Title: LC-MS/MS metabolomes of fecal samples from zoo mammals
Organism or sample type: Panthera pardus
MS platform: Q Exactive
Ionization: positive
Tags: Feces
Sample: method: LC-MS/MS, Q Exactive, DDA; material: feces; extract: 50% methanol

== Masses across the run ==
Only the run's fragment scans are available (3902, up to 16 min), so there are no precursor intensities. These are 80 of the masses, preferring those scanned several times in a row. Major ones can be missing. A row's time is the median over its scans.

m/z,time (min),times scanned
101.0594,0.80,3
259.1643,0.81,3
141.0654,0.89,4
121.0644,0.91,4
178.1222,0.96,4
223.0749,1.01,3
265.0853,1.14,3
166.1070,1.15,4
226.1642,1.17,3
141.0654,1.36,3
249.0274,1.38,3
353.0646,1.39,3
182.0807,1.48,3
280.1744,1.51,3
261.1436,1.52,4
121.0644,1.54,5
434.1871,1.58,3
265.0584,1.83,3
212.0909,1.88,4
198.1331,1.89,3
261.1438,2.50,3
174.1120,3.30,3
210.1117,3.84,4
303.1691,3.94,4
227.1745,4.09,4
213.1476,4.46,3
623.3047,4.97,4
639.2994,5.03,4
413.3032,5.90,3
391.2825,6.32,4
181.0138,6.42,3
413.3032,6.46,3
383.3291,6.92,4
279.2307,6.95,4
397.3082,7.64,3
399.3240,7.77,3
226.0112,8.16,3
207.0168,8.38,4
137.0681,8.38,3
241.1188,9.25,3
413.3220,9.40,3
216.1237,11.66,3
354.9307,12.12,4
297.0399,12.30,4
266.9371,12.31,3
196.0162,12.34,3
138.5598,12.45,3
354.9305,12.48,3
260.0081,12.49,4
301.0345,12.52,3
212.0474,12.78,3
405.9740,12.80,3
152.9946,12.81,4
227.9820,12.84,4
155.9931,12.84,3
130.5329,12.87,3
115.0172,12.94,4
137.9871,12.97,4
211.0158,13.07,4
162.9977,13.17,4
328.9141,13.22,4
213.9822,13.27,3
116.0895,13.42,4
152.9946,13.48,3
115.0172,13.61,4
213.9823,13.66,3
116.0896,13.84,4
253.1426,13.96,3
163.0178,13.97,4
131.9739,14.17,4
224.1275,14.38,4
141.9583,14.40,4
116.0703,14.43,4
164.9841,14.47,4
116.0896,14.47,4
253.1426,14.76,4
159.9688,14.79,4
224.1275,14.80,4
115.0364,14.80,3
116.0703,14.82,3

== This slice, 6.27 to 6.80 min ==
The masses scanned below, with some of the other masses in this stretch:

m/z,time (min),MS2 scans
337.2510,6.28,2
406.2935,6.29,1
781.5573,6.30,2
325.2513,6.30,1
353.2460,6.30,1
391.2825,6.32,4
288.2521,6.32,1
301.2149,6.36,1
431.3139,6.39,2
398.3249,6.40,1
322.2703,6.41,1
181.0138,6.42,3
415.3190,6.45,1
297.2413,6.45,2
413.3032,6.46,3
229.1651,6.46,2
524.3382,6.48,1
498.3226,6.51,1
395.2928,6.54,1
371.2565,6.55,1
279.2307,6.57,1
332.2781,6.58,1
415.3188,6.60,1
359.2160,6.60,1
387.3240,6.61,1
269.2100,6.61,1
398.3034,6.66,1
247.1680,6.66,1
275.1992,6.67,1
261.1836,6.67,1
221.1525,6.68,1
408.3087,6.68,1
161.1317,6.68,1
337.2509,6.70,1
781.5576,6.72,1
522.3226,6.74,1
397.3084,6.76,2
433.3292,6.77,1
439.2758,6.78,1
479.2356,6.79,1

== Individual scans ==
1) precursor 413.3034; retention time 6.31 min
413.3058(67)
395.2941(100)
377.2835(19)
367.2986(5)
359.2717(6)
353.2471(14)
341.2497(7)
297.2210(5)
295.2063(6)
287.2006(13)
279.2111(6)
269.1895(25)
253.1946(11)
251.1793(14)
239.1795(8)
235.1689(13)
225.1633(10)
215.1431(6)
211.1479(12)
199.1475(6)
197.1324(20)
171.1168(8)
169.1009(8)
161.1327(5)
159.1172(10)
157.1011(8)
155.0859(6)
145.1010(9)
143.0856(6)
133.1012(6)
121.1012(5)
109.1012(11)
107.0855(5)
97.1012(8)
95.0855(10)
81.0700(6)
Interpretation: Ion formula C27H41O3+; adduct and structure open. (p = 1.00). Class: Steroids and steroid derivatives.
Assigned peaks:
  81.0700: C6H9+
  95.0855: C7H11+
  97.1012: C7H13+
  107.0855: C8H11+
  109.1012: C8H13+
  121.1012: C9H13+
  133.1012: C10H13+
  143.0856: C11H11+
  145.1010: C11H13+
  155.0859: C12H11+
  157.1011: C12H13+
  159.1172: C12H15+
  161.1327: C12H17+
  169.1009: C13H13+
  171.1168: C13H15+
  197.1324: C15H17+
  199.1475: C15H19+
  211.1479: C16H19+
  215.1431: C15H19O+
  225.1633: C17H21+
  235.1689: C15H23O2+
  239.1795: C18H23+
  251.1793: C19H23+
  253.1946: C19H25+
  269.1895: C19H25O+
  279.2111: C21H27+
  287.2006: C19H27O2+
  295.2063: C21H27O+
  297.2210: C21H29O+
  353.2471: C24H33O2+ loss of C3H8O
  359.2717: C27H35+ loss of 3 H2O
  367.2986: C26H39O+ loss of CH2O2
  377.2835: C27H37O+ loss of 2 H2O
  395.2941: C27H39O2+ loss of H2O
  413.3058: precursor

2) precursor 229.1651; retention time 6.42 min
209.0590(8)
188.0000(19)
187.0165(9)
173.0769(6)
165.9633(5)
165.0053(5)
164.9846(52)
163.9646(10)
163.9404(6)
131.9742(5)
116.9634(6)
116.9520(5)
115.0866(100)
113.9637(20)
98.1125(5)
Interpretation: Ion formula C10H21N4O2+; adduct and structure open. (p = 0.99).
Assigned peaks:
  115.0866: C5H11N2O+

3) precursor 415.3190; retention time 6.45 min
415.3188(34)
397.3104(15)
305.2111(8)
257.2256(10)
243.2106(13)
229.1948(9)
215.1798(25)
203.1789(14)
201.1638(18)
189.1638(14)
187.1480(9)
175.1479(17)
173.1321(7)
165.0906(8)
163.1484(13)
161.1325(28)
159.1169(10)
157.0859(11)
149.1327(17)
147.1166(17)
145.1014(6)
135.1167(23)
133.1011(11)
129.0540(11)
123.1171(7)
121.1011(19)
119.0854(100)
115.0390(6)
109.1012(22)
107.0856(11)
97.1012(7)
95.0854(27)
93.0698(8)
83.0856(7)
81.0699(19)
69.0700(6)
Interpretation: Ion formula C27H43O3+; adduct and structure open. (p = 1.00). Class: Steroids and steroid derivatives.
Assigned peaks:
  69.0700: C5H9+
  81.0699: C6H9+
  83.0856: C6H11+
  93.0698: C7H9+
  95.0854: C7H11+
  97.1012: C7H13+
  107.0856: C8H11+
  109.1012: C8H13+
  115.0390: C5H7O3+
  119.0854: C9H11+
  121.1011: C9H13+
  123.1171: C9H15+
  129.0540: C6H9O3+
  133.1011: C10H13+
  135.1167: C10H15+
  145.1014: C11H13+
  147.1166: C11H15+
  149.1327: C11H17+
  157.0859: C8H13O3+
  159.1169: C12H15+
  161.1325: C12H17+
  163.1484: C12H19+
  165.0906: C10H13O2+
  173.1321: C13H17+
  175.1479: C13H19+
  187.1480: C14H19+
  189.1638: C14H21+
  201.1638: C15H21+
  203.1789: C15H23+
  215.1798: C16H23+
  229.1948: C17H25+
  243.2106: C18H27+
  257.2256: C19H29+
  305.2111: C19H29O3+
  397.3104: C27H41O2+ loss of H2O
  415.3188: precursor

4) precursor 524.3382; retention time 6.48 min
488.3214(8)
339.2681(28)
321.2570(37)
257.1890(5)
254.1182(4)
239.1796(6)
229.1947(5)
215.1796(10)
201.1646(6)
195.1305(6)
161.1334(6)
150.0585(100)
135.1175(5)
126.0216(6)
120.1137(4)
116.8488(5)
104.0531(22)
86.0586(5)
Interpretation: [M+H]+ of C29H49NO5S; probably Met-DCA, CSCCC(NC(=O)CCC(C)C1CCC2C3CCC4CC(O)CCC4(C)C3CC(O)C12C)C(=O)O or a near isomer. (p = 0.83). Class: Steroids and steroid derivatives. This scan alone may not settle the call.
Chance of each structure for C29H49NO5S [M+H]+:
  Met-DCA, CSCCC(NC(=O)CCC(C)C1CCC2C3CCC4CC(O)CCC4(C)C3CC(O)C12C)C(=O)O (0.37)
  Met-CDCA, CSCCC(NC(=O)CCC(C)C1CCC2C3C(O)CC4CC(O)CCC4(C)C3CCC12C)C(=O)O (0.04)
  something else (0.59)
Assigned peaks:
  104.0531: C4H10NS+
  126.0216: C2H8NO3S+
  135.1175: C10H15+
  150.0585: C5H12NO2S+
  201.1646: C15H21+
  215.1796: C16H23+
  229.1947: C17H25+
  239.1796: C18H23+
  257.1890: C18H25O+
  339.2681: C24H35O+

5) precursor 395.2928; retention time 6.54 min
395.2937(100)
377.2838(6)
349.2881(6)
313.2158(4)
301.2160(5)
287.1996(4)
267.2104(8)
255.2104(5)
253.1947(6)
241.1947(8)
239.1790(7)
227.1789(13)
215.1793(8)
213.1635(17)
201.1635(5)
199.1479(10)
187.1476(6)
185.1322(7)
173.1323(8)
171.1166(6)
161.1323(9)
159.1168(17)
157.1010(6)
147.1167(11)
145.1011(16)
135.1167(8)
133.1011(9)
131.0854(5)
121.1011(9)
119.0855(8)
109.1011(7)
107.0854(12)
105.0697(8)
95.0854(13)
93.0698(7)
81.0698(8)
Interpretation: Ion formula C27H39O2+; adduct and structure open. (p = 0.99). Class: Steroids and steroid derivatives.
Assigned peaks:
  81.0698: C6H9+
  93.0698: C7H9+
  95.0854: C7H11+
  105.0697: C8H9+
  107.0854: C8H11+
  109.1011: C8H13+
  119.0855: C9H11+
  121.1011: C9H13+
  131.0854: C10H11+
  133.1011: C10H13+
  135.1167: C10H15+
  145.1011: C11H13+
  147.1167: C11H15+
  157.1010: C12H13+
  159.1168: C12H15+
  161.1323: C12H17+
  171.1166: C13H15+
  173.1323: C13H17+
  185.1322: C14H17+
  187.1476: C14H19+
  199.1479: C15H19+
  201.1635: C15H21+
  213.1635: C16H21+
  215.1793: C16H23+
  227.1789: C17H23+
  239.1790: C18H23+
  241.1947: C18H25+
  253.1947: C19H25+
  255.2104: C19H27+
  267.2104: C20H27+
  287.1996: C19H27O2+
  301.2160: C20H29O2+ loss of C7H10
  313.2158: C21H29O2+ loss of C6H10
  349.2881: C26H37+ loss of CH2O2
  377.2838: C27H37O+ loss of H2O
  395.2937: precursor

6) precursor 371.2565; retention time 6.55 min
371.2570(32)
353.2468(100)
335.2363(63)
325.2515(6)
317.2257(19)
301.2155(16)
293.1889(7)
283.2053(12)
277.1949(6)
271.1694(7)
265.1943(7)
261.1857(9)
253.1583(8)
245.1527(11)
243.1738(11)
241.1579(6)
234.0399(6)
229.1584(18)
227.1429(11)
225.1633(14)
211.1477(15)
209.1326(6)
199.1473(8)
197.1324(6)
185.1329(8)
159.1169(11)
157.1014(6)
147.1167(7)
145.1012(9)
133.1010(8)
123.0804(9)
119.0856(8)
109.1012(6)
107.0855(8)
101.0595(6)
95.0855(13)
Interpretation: Ion formula C24H35O3+; adduct and structure open. (p = 1.00). Class: Steroids and steroid derivatives.
Assigned peaks:
  95.0855: C7H11+
  101.0595: C5H9O2+
  107.0855: C8H11+
  109.1012: C8H13+
  119.0856: C9H11+
  123.0804: C8H11O+
  133.1010: C10H13+
  145.1012: C11H13+
  147.1167: C11H15+
  157.1014: C12H13+
  159.1169: C12H15+
  185.1329: C14H17+
  197.1324: C15H17+
  199.1473: C15H19+
  209.1326: C16H17+
  211.1477: C16H19+
  225.1633: C17H21+
  227.1429: C16H19O+
  229.1584: C16H21O+
  241.1579: C17H21O+
  243.1738: C17H23O+
  245.1527: C16H21O2+
  253.1583: C18H21O+
  261.1857: C17H25O2+
  265.1943: C20H25+
  271.1694: C18H23O2+
  277.1949: C21H25+
  283.2053: C20H27O+ loss of C4H8O2
  293.1889: C21H25O+
  301.2155: C20H29O2+ loss of C4H6O
  317.2257: C24H29+ loss of 3 H2O
  325.2515: C23H33O+ loss of CH2O2
  335.2363: C24H31O+ loss of 2 H2O
  353.2468: C24H33O2+ loss of H2O
  371.2570: precursor

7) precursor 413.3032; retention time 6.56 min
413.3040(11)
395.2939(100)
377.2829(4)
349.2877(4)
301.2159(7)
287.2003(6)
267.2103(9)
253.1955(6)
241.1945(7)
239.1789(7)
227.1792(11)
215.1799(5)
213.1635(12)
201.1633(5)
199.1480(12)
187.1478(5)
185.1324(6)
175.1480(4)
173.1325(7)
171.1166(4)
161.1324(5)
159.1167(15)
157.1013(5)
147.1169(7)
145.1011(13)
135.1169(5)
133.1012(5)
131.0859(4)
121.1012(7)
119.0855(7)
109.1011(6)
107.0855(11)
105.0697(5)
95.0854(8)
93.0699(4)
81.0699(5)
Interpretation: Level 3: related to the [M+H-2H2O]+ ion of a known compound, CC(CCCC(CO)C(=O)O)C1CCC2C3C(O)CC4CC(O)CCC4(C)C3CC(O)C12C, with -H2O (-18.0106 Da). (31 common, 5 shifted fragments) That gives C27H41O3+. The scaffold is a hypothesis.
Assigned peaks:
  95.0854: C7H11+
  105.0697: C8H9+
  107.0855: C8H11+
  109.1011: C8H13+
  119.0855: C9H11+
  121.1012: C9H13+
  131.0859: C10H11+
  133.1012: C10H13+
  135.1169: C10H15+
  145.1011: C11H13+
  147.1169: C11H15+
  157.1013: C12H13+
  159.1167: C12H15+
  161.1324: C12H17+
  171.1166: C13H15+
  173.1325: C13H17+
  175.1480: C13H19+
  185.1324: C14H17+
  187.1478: C14H19+
  199.1480: C15H19+
  201.1633: C15H21+
  213.1635: C16H21+
  215.1799: C16H23+
  227.1792: C17H23+
  239.1789: C18H23+
  241.1945: C18H25+
  253.1955: C19H25+
  287.2003: C19H27O2+
  301.2159: C20H29O2+
  377.2829: C27H37O+ loss of 2 H2O
  395.2939: C27H39O2+ loss of H2O
  413.3040: precursor

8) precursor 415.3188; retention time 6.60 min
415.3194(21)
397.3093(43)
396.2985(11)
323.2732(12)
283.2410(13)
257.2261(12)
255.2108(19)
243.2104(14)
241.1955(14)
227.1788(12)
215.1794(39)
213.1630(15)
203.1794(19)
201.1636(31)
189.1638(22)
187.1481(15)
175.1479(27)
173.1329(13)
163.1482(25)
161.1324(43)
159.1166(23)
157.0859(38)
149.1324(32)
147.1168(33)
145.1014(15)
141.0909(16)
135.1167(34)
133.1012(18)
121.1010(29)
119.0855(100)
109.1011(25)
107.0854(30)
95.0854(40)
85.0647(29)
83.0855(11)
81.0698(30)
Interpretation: Likely formula C27H46O5 ([M+H-2H2O]+, ion C27H43O3+). (p = 0.84). Class: Steroids and steroid derivatives.
Chance of each structure for C27H46O5 [M+H-2H2O]+:
  3alpha,7alpha,24-trihydroxy-5beta-cholestan-26-oic acid, CC(CCC(O)C(C)C(=O)O)C1CCC2C3C(O)CC4CC(O)CCC4(C)C3CCC12C (0.48)
  CC(CCC(O)C(C)C(=O)O)C1CCC2C3CC(O)C4CC(O)CCC4(C)C3CCC12C (0.10)
  3alpha,12alpha,24R-Trihydroxy-5beta-cholestan-26-oic acid, CC(CCC(O)C(C)C(=O)O)C1CCC2C3CCC4CC(O)CCC4(C)C3CC(O)C12C (0.03)
  something else (0.39)
Assigned peaks:
  81.0698: C6H9+
  83.0855: C6H11+
  85.0647: C5H9O+
  95.0854: C7H11+
  107.0854: C8H11+
  109.1011: C8H13+
  119.0855: C9H11+
  121.1010: C9H13+
  133.1012: C10H13+
  135.1167: C10H15+
  141.0909: C8H13O2+
  145.1014: C11H13+
  147.1168: C11H15+
  149.1324: C11H17+
  157.0859: C8H13O3+
  159.1166: C12H15+
  161.1324: C12H17+
  163.1482: C12H19+
  173.1329: C13H17+
  175.1479: C13H19+
  187.1481: C14H19+
  189.1638: C14H21+
  201.1636: C15H21+
  203.1794: C15H23+
  213.1630: C16H21+
  215.1794: C16H23+
  227.1788: C17H23+
  241.1955: C18H25+
  243.2104: C18H27+
  255.2108: C19H27+
  257.2261: C19H29+
  283.2410: C21H31+
  323.2732: C24H35+ loss of C3H8O3
  397.3093: C27H41O2+ loss of H2O
  415.3194: precursor

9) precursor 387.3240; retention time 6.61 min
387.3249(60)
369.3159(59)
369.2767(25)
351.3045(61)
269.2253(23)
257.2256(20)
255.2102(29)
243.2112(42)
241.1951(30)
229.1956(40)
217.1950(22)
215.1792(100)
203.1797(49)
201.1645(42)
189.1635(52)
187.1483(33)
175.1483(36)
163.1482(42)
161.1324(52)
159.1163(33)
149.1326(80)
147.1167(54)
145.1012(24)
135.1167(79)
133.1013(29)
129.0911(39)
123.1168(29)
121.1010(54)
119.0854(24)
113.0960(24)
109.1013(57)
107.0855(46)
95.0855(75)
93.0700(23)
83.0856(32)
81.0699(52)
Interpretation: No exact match. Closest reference: 24(S)-hydroxycholesterol, CC(C)C(O)CCC(C)C1CCC2C3CC=C4CC(O)CCC4(C)C3CCC12C ([M+H-H2O]+ 385.3465), shifted by +1.9793 (+O -CH2). (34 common, 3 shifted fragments) That gives C26H43O2+. Treat the relationship as a lead only.
Assigned peaks:
  81.0699: C6H9+
  83.0856: C6H11+
  93.0700: C7H9+
  95.0855: C7H11+
  107.0855: C8H11+
  109.1013: C8H13+
  113.0960: C7H13O+
  119.0854: C9H11+
  121.1010: C9H13+
  123.1168: C9H15+
  129.0911: C7H13O2+
  133.1013: C10H13+
  135.1167: C10H15+
  145.1012: C11H13+
  147.1167: C11H15+
  149.1326: C11H17+
  159.1163: C12H15+
  161.1324: C12H17+
  163.1482: C12H19+
  175.1483: C13H19+
  187.1483: C14H19+
  189.1635: C14H21+
  201.1645: C15H21+
  203.1797: C15H23+
  215.1792: C16H23+
  217.1950: C16H25+
  229.1956: C17H25+
  255.2102: C19H27+
  257.2256: C19H29+
  369.3159: C26H41O+ loss of H2O
  387.3249: precursor

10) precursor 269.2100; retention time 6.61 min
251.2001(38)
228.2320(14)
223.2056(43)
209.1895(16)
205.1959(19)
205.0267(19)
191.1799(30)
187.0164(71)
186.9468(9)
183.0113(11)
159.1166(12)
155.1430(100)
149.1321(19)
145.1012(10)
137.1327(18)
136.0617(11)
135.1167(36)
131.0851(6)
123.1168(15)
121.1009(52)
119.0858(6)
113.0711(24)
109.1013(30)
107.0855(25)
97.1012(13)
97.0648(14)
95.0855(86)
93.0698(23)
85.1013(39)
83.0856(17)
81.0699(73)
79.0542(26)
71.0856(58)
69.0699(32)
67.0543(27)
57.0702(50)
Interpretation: Level 3: related to the [M+H-H2O]+ ion of 8-hydroxy-8-(3-octyloxiran-2-yl)octanoic acid, CCCCCCCCC1OC1C(O)CCCCCCC(=O)O, with -C2H4 (-28.0313 Da). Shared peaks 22, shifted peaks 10. Ion formula C16H29O3+. The link is tentative.
Assigned peaks:
  57.0702: C4H9+
  67.0543: C5H7+
  69.0699: C5H9+
  71.0856: C5H11+
  79.0542: C6H7+
  81.0699: C6H9+
  83.0856: C6H11+
  85.1013: C6H13+
  93.0698: C7H9+
  95.0855: C7H11+
  97.0648: C6H9O+
  97.1012: C7H13+
  107.0855: C8H11+
  109.1013: C8H13+
  119.0858: C9H11+
  121.1009: C9H13+
  123.1168: C9H15+
  131.0851: C10H11+
  135.1167: C10H15+
  137.1327: C10H17+
  145.1012: C11H13+
  149.1321: C11H17+
  155.1430: C10H19O+
  205.1959: C15H25+ loss of CH2O2 + H2O
  223.2056: C15H27O+ loss of CH2O2
  251.2001: C16H27O2+ loss of H2O

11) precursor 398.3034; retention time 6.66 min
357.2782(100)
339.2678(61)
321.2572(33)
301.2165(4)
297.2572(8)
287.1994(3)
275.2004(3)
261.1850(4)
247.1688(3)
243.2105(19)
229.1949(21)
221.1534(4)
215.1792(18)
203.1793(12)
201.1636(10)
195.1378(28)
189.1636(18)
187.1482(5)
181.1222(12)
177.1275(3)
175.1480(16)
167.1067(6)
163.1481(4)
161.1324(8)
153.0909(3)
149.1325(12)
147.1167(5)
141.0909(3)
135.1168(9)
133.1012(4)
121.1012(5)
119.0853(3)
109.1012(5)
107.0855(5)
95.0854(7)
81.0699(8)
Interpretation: Best ion formula, uncertain: C26H40NO2+. (p = 0.65).
Assigned peaks:
  81.0699: C6H9+
  95.0854: C7H11+
  107.0855: C8H11+
  109.1012: C8H13+
  121.1012: C9H13+
  135.1168: C10H15+
  147.1167: C11H15+
  149.1325: C11H17+
  161.1324: C12H17+
  163.1481: C12H19+
  167.1067: C10H15O2+
  175.1480: C13H19+
  181.1222: C11H17O2+
  187.1482: C14H19+
  189.1636: C14H21+
  195.1378: C12H19O2+
  201.1636: C15H21+
  203.1793: C15H23+
  215.1792: C16H23+
  221.1534: C14H21O2+
  229.1949: C17H25+
  243.2105: C18H27+
  261.1850: C17H25O2+
  297.2572: C22H33+
  301.2165: C20H29O2+ loss of C6H11N
  321.2572: C24H33+ loss of C2H7NO2
  339.2678: C24H35O+ loss of C2H5NO
  357.2782: C24H37O2+ loss of C2H3N

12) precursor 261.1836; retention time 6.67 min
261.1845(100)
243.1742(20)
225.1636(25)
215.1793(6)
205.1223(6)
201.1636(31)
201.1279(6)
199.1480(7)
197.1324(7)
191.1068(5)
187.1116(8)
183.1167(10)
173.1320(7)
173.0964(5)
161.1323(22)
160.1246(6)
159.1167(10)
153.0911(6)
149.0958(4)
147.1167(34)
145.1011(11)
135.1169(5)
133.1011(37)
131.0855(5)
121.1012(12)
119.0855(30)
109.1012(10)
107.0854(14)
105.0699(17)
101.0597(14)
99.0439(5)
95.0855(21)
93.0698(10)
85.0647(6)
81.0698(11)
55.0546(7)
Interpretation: Level 3: related to the [M+H-H2O]+ ion of Walleminone, C=C1CC(O)C(O)C(C)C(=O)CC2C1CC2(C)C, with +C2H2 (+26.0157 Da). (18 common, 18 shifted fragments) Ion formula C17H25O2+. Reads as C2H2 more (two carbons and a double bond). The scaffold is a hypothesis.
Assigned peaks:
  81.0698: C6H9+
  93.0698: C7H9+
  95.0855: C7H11+
  105.0699: C8H9+
  107.0854: C8H11+
  109.1012: C8H13+
  119.0855: C9H11+
  121.1012: C9H13+
  131.0855: C10H11+
  133.1011: C10H13+
  135.1169: C10H15+
  145.1011: C11H13+
  147.1167: C11H15+
  149.0958: C10H13O+
  153.0911: C9H13O2+
  159.1167: C12H15+
  161.1323: C12H17+
  173.0964: C12H13O+ loss of C5H12O
  173.1320: C13H17+ loss of C4H8O2
  183.1167: C14H15+
  187.1116: C13H15O+ loss of C4H10O
  191.1068: C12H15O2+ loss of C5H10
  197.1324: C15H17+
  199.1480: C15H19+ loss of C2H6O2
  201.1279: C14H17O+ loss of C3H8O
  201.1636: C15H21+ loss of C2H4O2
  205.1223: C13H17O2+ loss of C4H8
  215.1793: C16H23+ loss of CH2O2
  225.1636: C17H21+ loss of 2 H2O
  243.1742: C17H23O+ loss of H2O
  261.1845: precursor

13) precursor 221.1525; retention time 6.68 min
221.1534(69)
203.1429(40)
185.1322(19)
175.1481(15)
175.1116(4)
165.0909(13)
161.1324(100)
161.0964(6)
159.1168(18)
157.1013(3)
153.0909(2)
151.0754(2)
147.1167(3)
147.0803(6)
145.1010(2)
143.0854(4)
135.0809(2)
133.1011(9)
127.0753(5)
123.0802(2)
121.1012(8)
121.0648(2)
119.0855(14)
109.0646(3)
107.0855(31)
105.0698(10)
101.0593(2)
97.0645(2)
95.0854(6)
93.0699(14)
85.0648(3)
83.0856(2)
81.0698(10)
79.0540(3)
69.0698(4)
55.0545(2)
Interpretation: Ion formula C14H21O2+; adduct and structure open. (p = 1.00).
Assigned peaks:
  81.0698: C6H9+
  93.0699: C7H9+
  95.0854: C7H11+
  105.0698: C8H9+
  107.0855: C8H11+
  119.0855: C9H11+
  121.1012: C9H13+
  127.0753: C7H11O2+ loss of C7H10
  133.1011: C10H13+ loss of C4H8O2
  143.0854: C11H11+
  147.0803: C10H11O+ loss of C4H10O
  159.1168: C12H15+ loss of C2H6O2
  161.0964: C11H13O+ loss of C3H8O
  161.1324: C12H17+ loss of C2H4O2
  165.0909: C10H13O2+ loss of C4H8
  175.1481: C13H19+ loss of CH2O2
  185.1322: C14H17+ loss of 2 H2O
  203.1429: C14H19O+ loss of H2O
  221.1534: precursor

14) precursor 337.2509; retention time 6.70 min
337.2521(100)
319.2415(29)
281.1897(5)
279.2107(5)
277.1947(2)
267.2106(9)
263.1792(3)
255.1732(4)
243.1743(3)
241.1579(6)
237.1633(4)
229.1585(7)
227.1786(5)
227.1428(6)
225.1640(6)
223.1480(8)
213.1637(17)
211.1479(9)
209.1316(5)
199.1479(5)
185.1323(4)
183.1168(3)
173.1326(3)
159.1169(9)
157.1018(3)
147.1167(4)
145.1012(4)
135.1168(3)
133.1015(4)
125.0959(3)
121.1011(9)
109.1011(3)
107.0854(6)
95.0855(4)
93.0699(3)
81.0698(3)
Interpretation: Ion formula C24H33O+; adduct and structure open. May be an in-source fragment. (p = 0.99).
Assigned peaks:
  81.0698: C6H9+
  93.0699: C7H9+
  95.0855: C7H11+
  107.0854: C8H11+
  109.1011: C8H13+
  121.1011: C9H13+
  125.0959: C8H13O+
  133.1015: C10H13+
  135.1168: C10H15+
  145.1012: C11H13+
  147.1167: C11H15+
  157.1018: C12H13+
  159.1169: C12H15+
  173.1326: C13H17+
  183.1168: C14H15+
  185.1323: C14H17+
  199.1479: C15H19+
  209.1316: C16H17+
  211.1479: C16H19+
  213.1637: C16H21+
  223.1480: C17H19+
  225.1640: C17H21+
  227.1428: C16H19O+
  227.1786: C17H23+
  229.1585: C16H21O+
  237.1633: C18H21+
  241.1579: C17H21O+ loss of C7H12
  243.1743: C17H23O+ loss of C7H10
  255.1732: C18H23O+ loss of C6H10
  263.1792: C20H23+ loss of C4H10O
  267.2106: C20H27+ loss of C4H6O
  277.1947: C21H25+ loss of C3H8O
  279.2107: C21H27+ loss of C3H6O
  281.1897: C20H25O+ loss of C4H8
  319.2415: C24H31+ loss of H2O
  337.2521: precursor

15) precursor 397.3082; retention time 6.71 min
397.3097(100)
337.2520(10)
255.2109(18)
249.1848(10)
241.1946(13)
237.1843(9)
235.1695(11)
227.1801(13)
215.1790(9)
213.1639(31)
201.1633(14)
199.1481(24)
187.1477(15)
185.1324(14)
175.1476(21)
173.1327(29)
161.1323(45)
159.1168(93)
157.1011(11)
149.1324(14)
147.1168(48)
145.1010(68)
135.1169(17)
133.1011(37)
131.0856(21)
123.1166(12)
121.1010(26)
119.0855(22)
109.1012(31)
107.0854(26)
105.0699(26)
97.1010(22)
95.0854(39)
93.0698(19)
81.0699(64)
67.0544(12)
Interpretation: Ion formula C27H41O2+; adduct and structure open. (p = 1.00). Class: Steroids and steroid derivatives. May be an in-source fragment.
Assigned peaks:
  67.0544: C5H7+
  81.0699: C6H9+
  93.0698: C7H9+
  95.0854: C7H11+
  97.1010: C7H13+
  105.0699: C8H9+
  107.0854: C8H11+
  109.1012: C8H13+
  119.0855: C9H11+
  121.1010: C9H13+
  123.1166: C9H15+
  131.0856: C10H11+
  133.1011: C10H13+
  135.1169: C10H15+
  145.1010: C11H13+
  147.1168: C11H15+
  149.1324: C11H17+
  157.1011: C12H13+
  159.1168: C12H15+
  161.1323: C12H17+
  173.1327: C13H17+
  175.1476: C13H19+
  185.1324: C14H17+
  187.1477: C14H19+
  199.1481: C15H19+
  201.1633: C15H21+
  213.1639: C16H21+
  215.1790: C16H23+
  227.1801: C17H23+
  235.1695: C15H23O2+
  237.1843: C15H25O2+
  241.1946: C18H25+
  249.1848: C16H25O2+
  255.2109: C19H27+
  337.2520: C24H33O+ loss of C3H8O
  397.3097: precursor

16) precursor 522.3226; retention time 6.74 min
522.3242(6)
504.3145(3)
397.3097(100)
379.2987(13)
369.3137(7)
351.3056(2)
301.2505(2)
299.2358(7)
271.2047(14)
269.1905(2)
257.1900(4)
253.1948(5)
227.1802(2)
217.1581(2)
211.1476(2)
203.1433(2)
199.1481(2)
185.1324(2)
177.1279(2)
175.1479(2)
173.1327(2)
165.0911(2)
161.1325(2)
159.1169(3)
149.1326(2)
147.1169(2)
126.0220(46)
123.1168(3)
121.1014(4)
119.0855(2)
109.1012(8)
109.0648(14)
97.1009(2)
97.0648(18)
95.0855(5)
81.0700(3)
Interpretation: Likely formula C29H47NO5S ([M+H]+, ion C29H48NO5S+). (p = 0.90). Class: Steroids and steroid derivatives.
Assigned peaks:
  95.0855: C7H11+
  97.0648: C6H9O+
  109.0648: C7H9O+
  109.1012: C8H13+
  126.0220: C2H8NO3S+
  253.1948: C19H25+
  257.1900: C18H25O+
  271.2047: C19H27O+
  299.2358: C21H31O+
  369.3137: C26H41O+
  379.2987: C27H39O+
  397.3097: C27H41O2+
  522.3242: precursor

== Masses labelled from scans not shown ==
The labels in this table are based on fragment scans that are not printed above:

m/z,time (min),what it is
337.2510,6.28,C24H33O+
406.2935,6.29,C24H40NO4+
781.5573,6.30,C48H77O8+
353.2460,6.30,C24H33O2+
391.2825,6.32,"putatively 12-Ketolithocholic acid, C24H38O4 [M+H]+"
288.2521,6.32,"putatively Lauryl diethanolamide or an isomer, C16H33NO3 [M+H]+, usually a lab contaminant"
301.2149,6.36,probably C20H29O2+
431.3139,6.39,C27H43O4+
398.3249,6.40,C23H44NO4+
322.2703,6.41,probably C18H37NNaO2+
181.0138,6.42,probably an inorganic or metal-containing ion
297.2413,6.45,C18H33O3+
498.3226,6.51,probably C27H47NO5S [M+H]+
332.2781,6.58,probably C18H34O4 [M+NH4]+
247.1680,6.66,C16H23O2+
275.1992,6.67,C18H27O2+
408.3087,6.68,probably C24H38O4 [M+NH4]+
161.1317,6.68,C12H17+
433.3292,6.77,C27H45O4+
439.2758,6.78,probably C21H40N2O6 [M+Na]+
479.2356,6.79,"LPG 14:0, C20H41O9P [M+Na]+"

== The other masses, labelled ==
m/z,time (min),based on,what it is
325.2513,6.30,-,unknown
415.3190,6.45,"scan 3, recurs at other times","C27H43O3+ (perhaps background, or a peak's tail)"
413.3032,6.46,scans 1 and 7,C27H41O3+
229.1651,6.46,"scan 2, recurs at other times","C10H21N4O2+ (perhaps background, or a peak's tail)"
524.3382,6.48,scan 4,"likely Met-DCA or an isomer, C29H49NO5S [M+H]+"
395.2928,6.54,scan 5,C27H39O2+
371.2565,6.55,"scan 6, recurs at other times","C24H35O3+ (perhaps background, or a peak's tail)"
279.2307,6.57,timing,probably [M+H-2H2O]+ of the molecule that gives 332.2781 (C18H34O4)
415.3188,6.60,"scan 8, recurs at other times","probably C27H46O5 [M+H-2H2O]+ (perhaps background, or a peak's tail)"
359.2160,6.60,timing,probably [M+2Na-H]+ of the molecule that gives 332.2781 (C18H34O4)
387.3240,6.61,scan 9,C26H43O2+
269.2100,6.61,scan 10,C16H29O3+
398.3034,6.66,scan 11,tentatively C26H40NO2+
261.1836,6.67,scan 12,C17H25O2+
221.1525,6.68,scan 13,C14H21O2+
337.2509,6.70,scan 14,C24H33O+
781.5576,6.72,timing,probably [2M+H]+ of the molecule that gives 408.3087 (C24H38O4)
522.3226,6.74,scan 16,probably C29H47NO5S [M+H]+
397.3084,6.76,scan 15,C27H41O2+

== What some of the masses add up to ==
- At 6.58 min, 3 masses probably come from one molecule, C18H34O4: 332.2781 [M+NH4]+, 279.2307 [M+H-2H2O]+ and 359.2160 [M+2Na-H]+.
- At 6.68 min, 2 masses probably come from one molecule, C24H38O4: 408.3087 [M+NH4]+ and 781.5576 [2M+H]+.